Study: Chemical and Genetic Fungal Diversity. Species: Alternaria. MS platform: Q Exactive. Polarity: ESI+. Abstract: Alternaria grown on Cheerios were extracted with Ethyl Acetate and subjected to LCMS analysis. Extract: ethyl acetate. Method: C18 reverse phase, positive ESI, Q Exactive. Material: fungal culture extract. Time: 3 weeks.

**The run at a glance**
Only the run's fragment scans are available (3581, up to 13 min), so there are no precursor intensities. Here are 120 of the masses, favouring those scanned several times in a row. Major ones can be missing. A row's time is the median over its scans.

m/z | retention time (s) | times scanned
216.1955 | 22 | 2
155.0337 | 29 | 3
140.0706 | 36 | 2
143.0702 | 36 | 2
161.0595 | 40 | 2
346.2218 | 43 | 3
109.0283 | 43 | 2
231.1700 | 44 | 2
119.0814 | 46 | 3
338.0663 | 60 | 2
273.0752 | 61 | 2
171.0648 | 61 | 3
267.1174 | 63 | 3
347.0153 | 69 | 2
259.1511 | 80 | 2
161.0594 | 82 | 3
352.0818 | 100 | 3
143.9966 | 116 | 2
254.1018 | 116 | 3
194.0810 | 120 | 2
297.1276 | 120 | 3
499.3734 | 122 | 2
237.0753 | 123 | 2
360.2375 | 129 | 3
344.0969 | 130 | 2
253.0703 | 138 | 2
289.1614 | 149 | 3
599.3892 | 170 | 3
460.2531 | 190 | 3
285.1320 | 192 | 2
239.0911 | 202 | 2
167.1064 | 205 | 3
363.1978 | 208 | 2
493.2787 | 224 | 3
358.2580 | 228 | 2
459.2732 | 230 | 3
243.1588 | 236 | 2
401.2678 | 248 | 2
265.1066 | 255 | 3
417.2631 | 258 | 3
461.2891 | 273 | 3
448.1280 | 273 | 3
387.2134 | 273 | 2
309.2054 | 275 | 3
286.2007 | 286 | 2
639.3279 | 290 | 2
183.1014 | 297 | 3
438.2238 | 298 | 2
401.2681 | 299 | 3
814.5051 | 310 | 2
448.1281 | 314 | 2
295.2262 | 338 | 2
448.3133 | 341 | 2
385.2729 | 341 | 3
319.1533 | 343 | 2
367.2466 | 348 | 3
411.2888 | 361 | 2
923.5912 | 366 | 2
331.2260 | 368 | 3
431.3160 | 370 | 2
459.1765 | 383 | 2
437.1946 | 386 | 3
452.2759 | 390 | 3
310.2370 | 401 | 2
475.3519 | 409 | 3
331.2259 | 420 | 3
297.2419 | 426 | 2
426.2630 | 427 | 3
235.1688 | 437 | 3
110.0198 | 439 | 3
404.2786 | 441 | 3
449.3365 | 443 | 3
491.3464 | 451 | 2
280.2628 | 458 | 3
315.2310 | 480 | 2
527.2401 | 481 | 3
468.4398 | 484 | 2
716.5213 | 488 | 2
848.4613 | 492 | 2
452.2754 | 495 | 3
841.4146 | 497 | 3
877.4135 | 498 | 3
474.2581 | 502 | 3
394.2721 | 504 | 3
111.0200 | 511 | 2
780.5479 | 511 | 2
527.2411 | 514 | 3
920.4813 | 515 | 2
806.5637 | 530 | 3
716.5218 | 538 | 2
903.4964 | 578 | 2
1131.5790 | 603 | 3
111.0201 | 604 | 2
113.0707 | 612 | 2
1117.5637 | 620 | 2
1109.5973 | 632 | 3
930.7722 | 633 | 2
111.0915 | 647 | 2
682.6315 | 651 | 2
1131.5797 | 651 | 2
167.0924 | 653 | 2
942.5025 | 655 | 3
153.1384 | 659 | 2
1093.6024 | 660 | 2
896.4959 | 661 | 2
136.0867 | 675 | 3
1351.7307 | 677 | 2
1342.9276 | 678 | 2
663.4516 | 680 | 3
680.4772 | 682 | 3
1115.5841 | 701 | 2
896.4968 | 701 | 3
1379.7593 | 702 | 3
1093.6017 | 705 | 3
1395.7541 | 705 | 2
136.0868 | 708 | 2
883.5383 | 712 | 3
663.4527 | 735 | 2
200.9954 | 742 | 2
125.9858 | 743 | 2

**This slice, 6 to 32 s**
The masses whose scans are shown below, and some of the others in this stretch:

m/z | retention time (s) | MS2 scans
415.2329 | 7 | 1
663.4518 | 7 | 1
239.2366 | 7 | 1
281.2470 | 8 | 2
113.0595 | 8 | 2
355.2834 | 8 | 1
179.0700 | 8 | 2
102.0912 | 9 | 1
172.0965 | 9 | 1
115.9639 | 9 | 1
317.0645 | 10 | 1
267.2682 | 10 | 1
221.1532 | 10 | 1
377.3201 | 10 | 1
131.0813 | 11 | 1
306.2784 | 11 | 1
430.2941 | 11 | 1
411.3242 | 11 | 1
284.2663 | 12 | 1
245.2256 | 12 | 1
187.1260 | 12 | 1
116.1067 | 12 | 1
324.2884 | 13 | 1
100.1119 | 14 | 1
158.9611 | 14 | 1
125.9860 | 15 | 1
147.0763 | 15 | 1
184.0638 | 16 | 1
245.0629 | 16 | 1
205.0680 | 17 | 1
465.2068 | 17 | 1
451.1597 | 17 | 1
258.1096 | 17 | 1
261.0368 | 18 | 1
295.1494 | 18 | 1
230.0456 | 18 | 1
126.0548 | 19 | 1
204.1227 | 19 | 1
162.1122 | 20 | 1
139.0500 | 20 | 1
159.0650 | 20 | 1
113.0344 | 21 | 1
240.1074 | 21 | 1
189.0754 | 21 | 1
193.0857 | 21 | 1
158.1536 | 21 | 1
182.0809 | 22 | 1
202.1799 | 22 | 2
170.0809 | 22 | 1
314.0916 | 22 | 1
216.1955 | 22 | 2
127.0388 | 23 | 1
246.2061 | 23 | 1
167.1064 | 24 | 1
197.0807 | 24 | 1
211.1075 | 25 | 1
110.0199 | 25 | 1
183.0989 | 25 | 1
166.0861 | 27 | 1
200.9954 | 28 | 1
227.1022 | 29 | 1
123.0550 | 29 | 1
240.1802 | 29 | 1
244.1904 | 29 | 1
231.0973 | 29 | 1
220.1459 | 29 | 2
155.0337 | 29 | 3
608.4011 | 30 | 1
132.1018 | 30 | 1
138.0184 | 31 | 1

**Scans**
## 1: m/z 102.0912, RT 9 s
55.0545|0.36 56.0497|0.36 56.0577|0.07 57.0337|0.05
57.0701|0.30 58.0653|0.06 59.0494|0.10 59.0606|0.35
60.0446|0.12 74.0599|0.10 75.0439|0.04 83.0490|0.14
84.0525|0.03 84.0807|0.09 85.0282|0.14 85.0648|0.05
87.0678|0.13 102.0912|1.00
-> Composition C5H12NO+; not identified further. Confidence 1.00.
Fragment ions: 55.0545 = C4H7+ | 56.0497 = C3H6N+ | 57.0337 = C3H5O+ | 57.0701 = C4H9+ | 58.0653 = C3H8N+ | 59.0494 = C3H7O+ | 60.0446 = C2H6NO+ | 74.0599 = C3H8NO+ | 84.0807 = C5H10N+ | 85.0648 = C5H9O+ | 102.0912 = C5H12NO+ precursor

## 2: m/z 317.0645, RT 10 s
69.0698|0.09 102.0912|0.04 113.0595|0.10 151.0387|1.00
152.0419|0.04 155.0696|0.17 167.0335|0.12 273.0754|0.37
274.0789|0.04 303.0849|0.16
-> Composition C16H13O7+; not identified further. Confidence 0.95.
Fragment ions: 151.0387 = C8H7O3+ | 167.0335 = C8H7O4+ | 273.0754 = C15H13O5+

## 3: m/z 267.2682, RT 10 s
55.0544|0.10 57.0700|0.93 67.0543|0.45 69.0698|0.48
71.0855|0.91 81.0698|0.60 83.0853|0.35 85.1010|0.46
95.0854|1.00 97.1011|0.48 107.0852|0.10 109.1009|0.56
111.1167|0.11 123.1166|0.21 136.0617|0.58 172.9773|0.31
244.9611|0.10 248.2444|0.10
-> Composition C18H35O+; not identified further. Confidence 1.00. Class: Fatty Acyls.
Fragment ions: 55.0544 = C4H7+ | 57.0700 = C4H9+ | 67.0543 = C5H7+ | 69.0698 = C5H9+ | 71.0855 = C5H11+ | 81.0698 = C6H9+ | 83.0853 = C6H11+ | 85.1010 = C6H13+ | 95.0854 = C7H11+ | 97.1011 = C7H13+ | 107.0852 = C8H11+ | 109.1009 = C8H13+ | 111.1167 = C8H15+ | 123.1166 = C9H15+

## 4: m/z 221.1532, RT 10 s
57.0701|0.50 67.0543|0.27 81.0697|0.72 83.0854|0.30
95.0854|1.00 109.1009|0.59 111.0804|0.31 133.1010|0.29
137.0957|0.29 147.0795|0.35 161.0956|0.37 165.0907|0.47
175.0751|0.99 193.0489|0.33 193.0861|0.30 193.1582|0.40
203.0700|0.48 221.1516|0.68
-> Composition C14H21O2+; not identified further. Confidence 1.00.
Fragment ions: 57.0701 = C4H9+ | 67.0543 = C5H7+ | 81.0697 = C6H9+ | 83.0854 = C6H11+ | 95.0854 = C7H11+ | 109.1009 = C8H13+ | 111.0804 = C7H11O+ | 133.1010 = C10H13+ | 137.0957 = C9H13O+ | 147.0795 = C10H11O+ | 161.0956 = C11H13O+ | 165.0907 = C10H13O2+ | 193.1582 = C13H21O+ | 221.1516 = C14H21O2+ precursor

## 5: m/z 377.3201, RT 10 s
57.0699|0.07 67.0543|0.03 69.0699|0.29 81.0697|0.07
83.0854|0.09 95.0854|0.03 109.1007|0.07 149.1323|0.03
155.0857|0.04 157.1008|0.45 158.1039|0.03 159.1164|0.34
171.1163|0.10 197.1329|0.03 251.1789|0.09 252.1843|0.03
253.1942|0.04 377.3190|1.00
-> Composition C28H41+; not identified further. Confidence 0.99.
Structure candidates for C28H44O2 [M+H-2H2O]+, most likely first: CC1=C(C=CC2=CCCC3(C)C2CCC3C(C)C=CC(C)C(C)C)CC(O)CC1O, p=6% | CC(C)C(C)C=CC(C)C1CCC2C3=C(CCC21C)C1(C)CCC(O)CC1(O)C=C3 (in silico), p=5% | not listed, p=89%
Fragment ions: 57.0699 = C4H9+ | 67.0543 = C5H7+ | 69.0699 = C5H9+ | 81.0697 = C6H9+ | 83.0854 = C6H11+ | 95.0854 = C7H11+ | 109.1007 = C8H13+ | 149.1323 = C11H17+ | 155.0857 = C12H11+ | 157.1008 = C12H13+ | 159.1164 = C12H15+ | 171.1163 = C13H15+ | 197.1329 = C15H17+ | 251.1789 = C19H23+ | 253.1942 = C19H25+ | 377.3190 = C28H41+ precursor

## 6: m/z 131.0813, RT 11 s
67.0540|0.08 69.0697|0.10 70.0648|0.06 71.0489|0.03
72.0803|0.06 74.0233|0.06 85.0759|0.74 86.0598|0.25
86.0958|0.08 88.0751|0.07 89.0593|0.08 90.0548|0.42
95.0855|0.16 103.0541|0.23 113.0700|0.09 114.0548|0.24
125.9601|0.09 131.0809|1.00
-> Composition C5H11N2O2+; not identified further. Confidence 1.00.
Fragment ions: 70.0648 = C4H8N+ | 71.0489 = C4H7O+ | 72.0803 = C4H10N+ | 74.0233 = C2H4NO2+ | 85.0759 = C4H9N2+ | 86.0598 = C4H8NO+ | 88.0751 = C4H10NO+ | 89.0593 = C4H9O2+ | 90.0548 = C3H8NO2+ | 113.0700 = C5H9N2O+ | 114.0548 = C5H8NO2+ | 131.0809 = C5H11N2O2+ precursor

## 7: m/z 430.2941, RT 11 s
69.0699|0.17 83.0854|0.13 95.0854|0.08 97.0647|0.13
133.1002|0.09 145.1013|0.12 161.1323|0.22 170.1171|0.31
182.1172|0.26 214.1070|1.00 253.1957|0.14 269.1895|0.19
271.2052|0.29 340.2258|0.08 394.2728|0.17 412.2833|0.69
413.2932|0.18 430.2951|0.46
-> Level 3: C26H39NO4 | [M+H]+ | CCC(C)c1c(O)c(C(=O)C2C3C(C)CC(C)CC3C=CC2C2(C)OC2C)c(O)n1C or isomer.
Fragment ions: 69.0699 = C5H9+ | 95.0854 = C7H11+ | 97.0647 = C6H9O+ | 145.1013 = C11H13+ | 161.1323 = C12H17+ | 170.1171 = C9H16NO2+ | 182.1172 = C10H16NO2+ | 214.1070 = C10H16NO4+ | 340.2258 = C22H30NO2+ | 394.2728 = C26H36NO2+ | 412.2833 = C26H38NO3+ | 430.2951 = C26H40NO4+ precursor

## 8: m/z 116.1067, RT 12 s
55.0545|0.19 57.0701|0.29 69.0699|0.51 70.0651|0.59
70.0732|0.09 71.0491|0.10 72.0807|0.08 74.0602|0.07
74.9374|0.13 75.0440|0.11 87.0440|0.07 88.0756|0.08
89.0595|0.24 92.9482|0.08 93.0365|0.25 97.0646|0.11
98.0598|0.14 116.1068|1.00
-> Composition C6H14NO+; not identified further. Confidence 1.00.
Fragment ions: 55.0545 = C4H7+ | 57.0701 = C4H9+ | 69.0699 = C5H9+ | 70.0651 = C4H8N+ | 71.0491 = C4H7O+ | 72.0807 = C4H10N+ | 74.0602 = C3H8NO+ | 88.0756 = C4H10NO+ | 116.1068 = C6H14NO+ precursor

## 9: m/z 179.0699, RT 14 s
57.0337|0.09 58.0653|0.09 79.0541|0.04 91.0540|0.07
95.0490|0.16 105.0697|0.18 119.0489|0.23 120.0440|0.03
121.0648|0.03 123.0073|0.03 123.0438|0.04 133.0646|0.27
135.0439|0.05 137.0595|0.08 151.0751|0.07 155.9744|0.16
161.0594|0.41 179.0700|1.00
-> Composition C10H11O3+; not identified further. Confidence 1.00.
Fragment ions: 57.0337 = C3H5O+ | 79.0541 = C6H7+ | 91.0540 = C7H7+ | 95.0490 = C6H7O+ | 105.0697 = C8H9+ | 119.0489 = C8H7O+ | 121.0648 = C8H9O+ | 123.0438 = C7H7O2+ | 133.0646 = C9H9O+ | 135.0439 = C8H7O2+ | 137.0595 = C8H9O2+ | 151.0751 = C9H11O2+ | 161.0594 = C10H9O2+ | 179.0700 = C10H11O3+ precursor

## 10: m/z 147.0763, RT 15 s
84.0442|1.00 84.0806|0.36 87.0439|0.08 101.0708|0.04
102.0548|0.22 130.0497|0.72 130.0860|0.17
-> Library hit: Glutamine; C5H10N2O3; [M+H]+; N=C(O)CCC(N)C(=O)O. (Organic acids and derivatives > Carboxylic acids and derivatives).
Fragment ions: 84.0442 = C4H6NO+ | 101.0708 = C4H9N2O+ | 102.0548 = C4H8NO2+ | 130.0497 = C5H8NO3+

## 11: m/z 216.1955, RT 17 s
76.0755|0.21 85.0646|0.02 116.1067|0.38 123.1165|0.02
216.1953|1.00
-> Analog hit: 4-Hydroxy-1-(2-hydroxyethyl)-2,2,6,6-tetramethylpiperidine | CC1(C)CC(O)CC(C)(C)N1CCO | [M+H]+ | delta +14.0157 | +CH2. 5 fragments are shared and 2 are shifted. That gives C12H25NO2 ([M+H]+). The formula is firmer than the structure.
Fragment ions: 76.0755 = C3H10NO+ | 85.0646 = C5H9O+ | 116.1067 = C6H14NO+ | 123.1165 = C9H15+ | 216.1953 = C12H26NO2+ precursor

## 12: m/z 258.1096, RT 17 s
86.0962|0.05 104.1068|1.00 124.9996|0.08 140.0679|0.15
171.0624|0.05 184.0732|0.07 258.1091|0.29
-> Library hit: Glycero-3-phosphocholine; C8H21NO6P; [M]+; C[N+](C)(C)CCOP(=O)(O)OCC(O)CO. A positional isomer or stereoisomer could give the same spectrum. Class: Lipids and lipid-like molecules / Glycerophospholipids.
Fragment ions: 86.0962 = C5H12N+ | 104.1068 = C5H14NO+ | 124.9996 = C2H6O4P+ | 184.0732 = C5H15NO4P+ | 258.1091 = C8H21NO6P+ precursor

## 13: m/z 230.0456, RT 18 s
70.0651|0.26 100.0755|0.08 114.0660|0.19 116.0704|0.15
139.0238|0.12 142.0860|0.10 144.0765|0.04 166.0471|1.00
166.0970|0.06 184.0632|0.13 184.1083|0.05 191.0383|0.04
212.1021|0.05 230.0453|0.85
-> Ion C7H13NNaO4S+, likely [M+Na]+ of C7H13NO4S; structure open. Confidence 0.94. Class: Carboxylic acids and derivatives.
Structure candidates for C7H13NO4S [M+Na]+, most likely first: N-Acetylmethionine sulfoxide, CC(=O)NC(CCS(C)=O)C(=O)O, p=29% | not listed, p=71%
Fragment ions: 70.0651 = C4H8N+ | 100.0755 = C5H10NO+ | 116.0704 = C5H10NO2+ | 142.0860 = C7H12NO2+ | 166.0471 = C6H9NNaO3+ | 230.0453 = C7H13NNaO4S+ precursor

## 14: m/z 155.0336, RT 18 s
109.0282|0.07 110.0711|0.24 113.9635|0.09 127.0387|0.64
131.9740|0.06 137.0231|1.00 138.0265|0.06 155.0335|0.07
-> Ion C7H7O4+, likely [M+H]+ of C7H6O4; structure open. Confidence 0.99.
Fragment ions: 109.0282 = C6H5O2+ | 127.0387 = C6H7O3+ | 137.0231 = C7H5O3+ | 155.0335 = C7H7O4+ precursor

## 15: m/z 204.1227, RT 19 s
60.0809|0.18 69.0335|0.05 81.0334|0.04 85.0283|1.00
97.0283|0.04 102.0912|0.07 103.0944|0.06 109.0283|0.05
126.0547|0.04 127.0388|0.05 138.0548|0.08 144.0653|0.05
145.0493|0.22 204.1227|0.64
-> Composition C9H18NO4+; not identified further. Confidence 1.00. Class: Carboxylic acids and derivatives.
Fragment ions: 60.0809 = C3H10N+ | 69.0335 = C4H5O+ | 81.0334 = C5H5O+ | 85.0283 = C4H5O2+ | 97.0283 = C5H5O2+ | 102.0912 = C5H12NO+ | 109.0283 = C6H5O2+ | 126.0547 = C6H8NO2+ | 127.0388 = C6H7O3+ | 138.0548 = C7H8NO2+ | 144.0653 = C6H10NO3+ | 145.0493 = C6H9O4+ | 204.1227 = C9H18NO4+ precursor

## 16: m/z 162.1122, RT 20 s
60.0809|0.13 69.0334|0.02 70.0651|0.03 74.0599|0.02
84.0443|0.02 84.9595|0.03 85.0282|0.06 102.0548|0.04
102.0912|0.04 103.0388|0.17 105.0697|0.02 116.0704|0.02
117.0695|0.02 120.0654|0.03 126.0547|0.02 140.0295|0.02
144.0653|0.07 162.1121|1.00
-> Composition C7H16NO3+; not identified further. Confidence 1.00.
Fragment ions: 60.0809 = C3H10N+ | 69.0334 = C4H5O+ | 70.0651 = C4H8N+ | 74.0599 = C3H8NO+ | 84.0443 = C4H6NO+ | 85.0282 = C4H5O2+ | 102.0548 = C4H8NO2+ | 102.0912 = C5H12NO+ | 103.0388 = C4H7O3+ | 116.0704 = C5H10NO2+ | 120.0654 = C4H10NO3+ | 162.1121 = C7H16NO3+ precursor

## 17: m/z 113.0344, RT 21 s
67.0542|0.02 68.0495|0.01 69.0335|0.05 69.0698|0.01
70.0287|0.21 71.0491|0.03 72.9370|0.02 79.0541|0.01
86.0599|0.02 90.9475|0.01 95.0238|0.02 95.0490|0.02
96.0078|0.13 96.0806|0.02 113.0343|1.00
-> Ion C4H5N2O2+, likely [M+H]+ of C4H4N2O2; structure open. Confidence 0.99.
Structure candidates for C4H4N2O2 [M+H]+, most likely first: Uracil, O=c1cc[nH]c(=O)[nH]1, p=26% | 4-iminooxazin-3-one, N=c1cco[nH]c1=O, p=6% | not listed, p=68%
Fragment ions: 70.0287 = C3H4NO+ | 95.0238 = C4H3N2O+ | 96.0078 = C4H2NO2+ | 113.0343 = C4H5N2O2+ precursor

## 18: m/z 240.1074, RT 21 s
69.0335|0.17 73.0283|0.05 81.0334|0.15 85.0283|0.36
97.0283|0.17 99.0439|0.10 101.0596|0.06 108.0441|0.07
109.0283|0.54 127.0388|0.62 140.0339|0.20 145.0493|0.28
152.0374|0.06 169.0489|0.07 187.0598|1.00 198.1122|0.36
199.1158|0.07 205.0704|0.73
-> Composition C8H18NO7+; not identified further. Confidence 0.97.
Fragment ions: 69.0335 = C4H5O+ | 73.0283 = C3H5O2+ | 81.0334 = C5H5O+ | 85.0283 = C4H5O2+ | 97.0283 = C5H5O2+ | 99.0439 = C5H7O2+ | 101.0596 = C5H9O2+ | 109.0283 = C6H5O2+ | 127.0388 = C6H7O3+ | 145.0493 = C6H9O4+ | 169.0489 = C8H9O4+ | 187.0598 = C8H11O5+ | 205.0704 = C8H13O6+

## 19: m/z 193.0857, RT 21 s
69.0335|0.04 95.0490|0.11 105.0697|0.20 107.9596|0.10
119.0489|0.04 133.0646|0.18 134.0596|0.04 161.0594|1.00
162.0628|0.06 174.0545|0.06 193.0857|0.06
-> Composition C11H13O3+; not identified further. Confidence 1.00.
Fragment ions: 69.0335 = C4H5O+ | 95.0490 = C6H7O+ | 105.0697 = C8H9+ | 119.0489 = C8H7O+ | 133.0646 = C9H9O+ | 161.0594 = C10H9O2+ | 193.0857 = C11H13O3+ precursor

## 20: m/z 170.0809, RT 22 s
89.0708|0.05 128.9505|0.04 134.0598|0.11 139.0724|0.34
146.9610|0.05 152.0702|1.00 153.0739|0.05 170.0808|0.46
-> Ion C8H12NO3+, likely [M+H]+ of C8H11NO3; structure open. Confidence 0.98.
Structure candidates for C8H11NO3 [M+H]+, most likely first: Norepinephrine, NCC(O)c1ccc(O)c(O)c1, p=17% | pyridoxine, Cc1ncc(CO)c(CO)c1O, p=9% | not listed, p=74%
Fragment ions: 134.0598 = C8H8NO+ | 152.0702 = C8H10NO2+ | 170.0808 = C8H12NO3+ precursor

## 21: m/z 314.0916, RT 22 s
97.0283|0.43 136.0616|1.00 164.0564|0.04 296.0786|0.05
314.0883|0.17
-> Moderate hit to 5'-Deoxy-5'-(methylsulfinyl)adenosine, CS(=O)CC1OC(n2cnc3c(N)ncnc32)C(O)C1O; C11H15N5O4S as [M+H]+. The formula is firmer than the structure. Class: Nucleosides, nucleotides, and analogues > 5'-deoxyribonucleosides.
Fragment ions: 97.0283 = C5H5O2+ | 136.0616 = C5H6N5+ | 164.0564 = C6H6N5O+ | 314.0883 = C11H16N5O4S+ precursor

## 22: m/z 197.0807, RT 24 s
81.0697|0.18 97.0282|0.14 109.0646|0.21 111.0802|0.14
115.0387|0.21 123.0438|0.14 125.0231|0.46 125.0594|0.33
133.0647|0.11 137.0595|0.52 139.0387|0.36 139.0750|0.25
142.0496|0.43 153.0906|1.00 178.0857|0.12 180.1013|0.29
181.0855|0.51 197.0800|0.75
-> Composition C10H13O4+; not identified further. Confidence 0.99.
Fragment ions: 81.0697 = C6H9+ | 97.0282 = C5H5O2+ | 109.0646 = C7H9O+ | 111.0802 = C7H11O+ | 115.0387 = C5H7O3+ | 123.0438 = C7H7O2+ | 125.0231 = C6H5O3+ | 125.0594 = C7H9O2+ | 133.0647 = C9H9O+ | 137.0595 = C8H9O2+ | 139.0387 = C7H7O3+ | 139.0750 = C8H11O2+ | 153.0906 = C9H13O2+ | 197.0800 = C10H13O4+ precursor

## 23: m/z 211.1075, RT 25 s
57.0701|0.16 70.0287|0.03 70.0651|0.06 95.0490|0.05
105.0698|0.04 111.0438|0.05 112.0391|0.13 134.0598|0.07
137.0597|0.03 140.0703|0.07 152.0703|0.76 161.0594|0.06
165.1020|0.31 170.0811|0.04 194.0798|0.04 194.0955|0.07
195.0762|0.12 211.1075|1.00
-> Composition C10H15N2O3+; not identified further. Confidence 0.99.
Fragment ions: 57.0701 = C4H9+ | 70.0287 = C3H4NO+ | 70.0651 = C4H8N+ | 95.0490 = C6H7O+ | 105.0698 = C8H9+ | 111.0438 = C6H7O2+ | 112.0391 = C5H6NO2+ | 134.0598 = C8H8NO+ | 137.0597 = C8H9O2+ | 140.0703 = C7H10NO2+ | 152.0703 = C8H10NO2+ | 165.1020 = C9H13N2O+ | 170.0811 = C8H12NO3+ | 195.0762 = C9H11N2O3+ | 211.1075 = C10H15N2O3+ precursor

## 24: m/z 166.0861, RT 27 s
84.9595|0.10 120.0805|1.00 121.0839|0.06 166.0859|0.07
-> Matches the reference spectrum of Phenylalanine. Formula C9H11NO2, ion [M+H]+, structure NC(Cc1ccccc1)C(=O)O. Compound class: Organic acids and derivatives / Carboxylic acids and derivatives.
Fragment ions: 120.0805 = C8H10N+ | 166.0859 = C9H12NO2+ precursor

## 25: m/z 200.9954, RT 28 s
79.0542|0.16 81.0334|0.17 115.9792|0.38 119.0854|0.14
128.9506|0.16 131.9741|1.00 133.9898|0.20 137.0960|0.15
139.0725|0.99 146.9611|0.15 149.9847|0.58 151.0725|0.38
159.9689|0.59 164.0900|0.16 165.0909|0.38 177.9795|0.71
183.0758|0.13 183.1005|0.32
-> Probably not a sample metabolite as such: iron adduct ion, FeC5H9N2O3+. Confidence 0.96.

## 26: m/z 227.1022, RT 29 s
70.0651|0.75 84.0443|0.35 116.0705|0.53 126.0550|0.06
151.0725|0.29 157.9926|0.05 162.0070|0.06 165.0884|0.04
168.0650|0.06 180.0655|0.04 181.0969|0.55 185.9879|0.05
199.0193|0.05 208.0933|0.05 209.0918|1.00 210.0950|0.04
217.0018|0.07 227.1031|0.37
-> Ion C10H15N2O4+, likely [M+H]+ of C10H14N2O4; structure open. Confidence 0.88. Class: Carboxylic acids and derivatives.
Structure candidates for C10H14N2O4 [M+H]+, most likely first: PyroGlu-Pro, O=C1CCC(C(=O)N2CCCC2C(=O)O)N1, p=10% | Cyclo(Pro-Glu), O=C(O)CCC1NC(=O)C2CCCN2C1=O, p=4% | not listed, p=86%
Fragment ions: 70.0651 = C4H8N+ | 84.0443 = C4H6NO+ | 116.0705 = C5H10NO2+ | 126.0550 = C6H8NO2+ | 168.0650 = C8H10NO3+ | 180.0655 = C9H10NO3+ | 181.0969 = C9H13N2O2+ | 209.0918 = C10H13N2O3+ | 227.1031 = C10H15N2O4+ precursor

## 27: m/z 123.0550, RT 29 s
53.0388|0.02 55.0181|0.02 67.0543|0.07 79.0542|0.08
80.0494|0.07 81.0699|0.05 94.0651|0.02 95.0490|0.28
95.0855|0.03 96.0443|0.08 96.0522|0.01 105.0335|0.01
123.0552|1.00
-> Composition C6H7N2O+; not identified further.

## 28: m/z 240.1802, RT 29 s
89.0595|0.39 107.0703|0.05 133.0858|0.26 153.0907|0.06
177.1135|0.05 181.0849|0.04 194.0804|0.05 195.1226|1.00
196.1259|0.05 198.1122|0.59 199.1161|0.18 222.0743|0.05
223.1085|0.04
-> Ion C10H26NO5+, likely [M+NH4]+ of C10H22O5; structure open. Confidence 0.77.
Structure candidates for C10H22O5 [M+NH4]+, most likely first: 3,6,9,12-Tetraoxatetradecan-1-ol, CCOCCOCCOCCOCCO, p=20% | not listed, p=80%
Fragment ions: 89.0595 = C4H9O2+ | 107.0703 = C4H11O3+ | 195.1226 = C8H19O5+

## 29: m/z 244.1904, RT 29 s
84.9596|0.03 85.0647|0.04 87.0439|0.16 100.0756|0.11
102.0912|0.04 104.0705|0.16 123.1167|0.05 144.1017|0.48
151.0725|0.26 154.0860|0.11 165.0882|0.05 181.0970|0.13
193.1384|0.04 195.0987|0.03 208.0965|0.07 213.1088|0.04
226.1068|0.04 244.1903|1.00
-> Ion C13H26NO3+, likely [M+H]+ of C13H25NO3; structure open. Confidence 0.86.
Structure candidates for C13H25NO3 [M+H]+, most likely first: CC(=O)OCCN1C(C)(C)CC(O)CC1(C)C (in silico), p=9% | CC1(C)CC(O)CC(C)(C)N1CCCC(=O)O, p=3% | not listed, p=88%
Fragment ions: 85.0647 = C5H9O+ | 87.0439 = C4H7O2+ | 100.0756 = C5H10NO+ | 102.0912 = C5H12NO+ | 104.0705 = C4H10NO2+ | 123.1167 = C9H15+ | 144.1017 = C7H14NO2+ | 244.1903 = C13H26NO3+ precursor

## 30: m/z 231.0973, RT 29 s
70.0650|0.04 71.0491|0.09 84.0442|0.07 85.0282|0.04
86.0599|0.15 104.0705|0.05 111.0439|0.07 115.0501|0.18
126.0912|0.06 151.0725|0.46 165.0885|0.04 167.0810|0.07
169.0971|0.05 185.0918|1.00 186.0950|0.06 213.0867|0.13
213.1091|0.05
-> Tentative composition C9H15N2O5+. Confidence 0.89.
Fragment ions: 70.0650 = C4H8N+ | 71.0491 = C4H7O+ | 84.0442 = C4H6NO+ | 85.0282 = C4H5O2+ | 86.0599 = C4H8NO+ | 104.0705 = C4H10NO2+ | 111.0439 = C6H7O2+ | 115.0501 = C4H7N2O2+ | 126.0912 = C7H12NO+ | 167.0810 = C8H11N2O2+ | 169.0971 = C8H13N2O2+ | 185.0918 = C8H13N2O3+ | 213.0867 = C9H13N2O4+

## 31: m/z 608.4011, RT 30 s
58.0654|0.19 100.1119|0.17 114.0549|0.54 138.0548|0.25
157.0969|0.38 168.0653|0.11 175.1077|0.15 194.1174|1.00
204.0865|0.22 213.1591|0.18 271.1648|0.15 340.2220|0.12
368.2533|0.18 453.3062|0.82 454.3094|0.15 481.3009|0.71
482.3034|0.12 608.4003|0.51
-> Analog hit: 3-L-Valinedestruxin B | CCC(C)C1NC(=O)C2CCCN2C(=O)C(CC(C)C)OC(=O)CCNC(=O)C(C)N(C)C(=O)C(C(C)C)NC1=O | [M+H]+ | delta +28.0313 | +C2H4. 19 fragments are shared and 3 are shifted. So [M+H]+ of C31H53N5O7. The formula is firmer than the structure.
Fragment ions: 58.0654 = C3H8N+ | 114.0549 = C5H8NO2+ | 157.0969 = C7H13N2O2+ | 175.1077 = C7H15N2O3+ | 194.1174 = C11H16NO2+ | 213.1591 = C11H21N2O2+ | 271.1648 = C13H23N2O4+ | 340.2220 = C17H30N3O4+ | 368.2533 = C19H34N3O4+ | 453.3062 = C23H41N4O5+ | 481.3009 = C24H41N4O6+ | 608.4003 = C31H54N5O7+ precursor

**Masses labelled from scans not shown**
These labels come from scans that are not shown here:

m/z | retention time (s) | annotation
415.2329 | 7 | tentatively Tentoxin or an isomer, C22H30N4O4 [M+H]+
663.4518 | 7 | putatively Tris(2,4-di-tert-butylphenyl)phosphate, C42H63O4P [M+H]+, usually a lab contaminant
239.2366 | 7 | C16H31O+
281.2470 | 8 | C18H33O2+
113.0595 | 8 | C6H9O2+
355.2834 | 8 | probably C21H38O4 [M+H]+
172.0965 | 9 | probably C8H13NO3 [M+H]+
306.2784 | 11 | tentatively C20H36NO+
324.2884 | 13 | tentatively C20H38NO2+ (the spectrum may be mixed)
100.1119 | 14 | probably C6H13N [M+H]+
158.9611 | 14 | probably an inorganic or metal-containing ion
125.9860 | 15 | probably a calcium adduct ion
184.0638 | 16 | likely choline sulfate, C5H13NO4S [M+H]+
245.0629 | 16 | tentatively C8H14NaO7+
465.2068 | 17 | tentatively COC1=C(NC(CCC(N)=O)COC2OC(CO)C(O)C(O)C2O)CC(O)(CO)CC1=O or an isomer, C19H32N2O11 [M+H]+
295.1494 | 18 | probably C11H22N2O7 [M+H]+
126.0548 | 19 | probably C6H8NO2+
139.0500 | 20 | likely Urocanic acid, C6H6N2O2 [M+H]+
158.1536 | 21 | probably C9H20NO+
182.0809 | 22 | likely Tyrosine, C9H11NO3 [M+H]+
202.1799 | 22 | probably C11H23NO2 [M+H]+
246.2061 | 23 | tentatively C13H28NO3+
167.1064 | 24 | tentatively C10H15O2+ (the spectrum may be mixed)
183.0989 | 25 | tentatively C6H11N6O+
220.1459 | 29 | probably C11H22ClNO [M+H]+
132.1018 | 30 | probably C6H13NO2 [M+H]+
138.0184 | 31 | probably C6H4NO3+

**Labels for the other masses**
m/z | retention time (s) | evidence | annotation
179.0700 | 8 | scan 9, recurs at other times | C10H11O3+ (perhaps background, or a peak's tail)
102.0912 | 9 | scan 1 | C5H12NO+
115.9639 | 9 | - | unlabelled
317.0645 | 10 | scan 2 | C16H13O7+
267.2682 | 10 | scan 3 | C18H35O+
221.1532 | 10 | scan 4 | C14H21O2+
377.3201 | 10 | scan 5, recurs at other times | C28H41+ (perhaps background, or a peak's tail)
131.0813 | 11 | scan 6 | C5H11N2O2+
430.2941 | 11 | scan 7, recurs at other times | tentatively CCC(C)c1c(O)c(C(=O)C2C3C(C)CC(C)CC3C=CC2C2(C)OC2C)c(O)n1C or an isomer, C26H39NO4 [M+H]+ (perhaps background, or a peak's tail)
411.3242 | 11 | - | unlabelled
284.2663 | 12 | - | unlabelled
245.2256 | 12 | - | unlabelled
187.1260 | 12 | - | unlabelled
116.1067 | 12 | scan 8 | C6H14NO+
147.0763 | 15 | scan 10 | putatively Glutamine, C5H10N2O3 [M+H]+
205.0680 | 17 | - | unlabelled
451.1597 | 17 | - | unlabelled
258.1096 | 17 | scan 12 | putatively Glycero-3-phosphocholine, C8H21NO6P [M]+
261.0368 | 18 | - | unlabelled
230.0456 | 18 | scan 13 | probably C7H13NO4S [M+Na]+
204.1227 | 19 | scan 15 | C9H18NO4+
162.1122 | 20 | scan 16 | C7H16NO3+
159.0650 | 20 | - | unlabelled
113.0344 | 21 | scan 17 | probably C4H4N2O2 [M+H]+
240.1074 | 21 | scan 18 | C8H18NO7+
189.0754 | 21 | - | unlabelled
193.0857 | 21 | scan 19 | C11H13O3+
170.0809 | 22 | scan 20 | probably C8H11NO3 [M+H]+
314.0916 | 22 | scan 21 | tentatively 5'-Deoxy-5'-(methylsulfinyl)adenosine or an isomer, C11H15N5O4S [M+H]+
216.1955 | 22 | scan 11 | probably C12H25NO2 [M+H]+
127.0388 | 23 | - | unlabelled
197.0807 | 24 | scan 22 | C10H13O4+
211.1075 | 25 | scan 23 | C10H15N2O3+
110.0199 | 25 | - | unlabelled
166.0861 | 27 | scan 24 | putatively Phenylalanine, C9H11NO2 [M+H]+
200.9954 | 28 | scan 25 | probably an iron adduct ion
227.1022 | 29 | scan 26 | probably C10H14N2O4 [M+H]+
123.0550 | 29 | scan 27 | probably C6H7N2O+
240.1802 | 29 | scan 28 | probably C10H22O5 [M+NH4]+
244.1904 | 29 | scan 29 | probably C13H25NO3 [M+H]+
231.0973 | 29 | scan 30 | tentatively C9H15N2O5+
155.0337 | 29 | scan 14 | probably C7H6O4 [M+H]+
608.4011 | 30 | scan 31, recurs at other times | probably C31H53N5O7 [M+H]+ (perhaps background, or a peak's tail)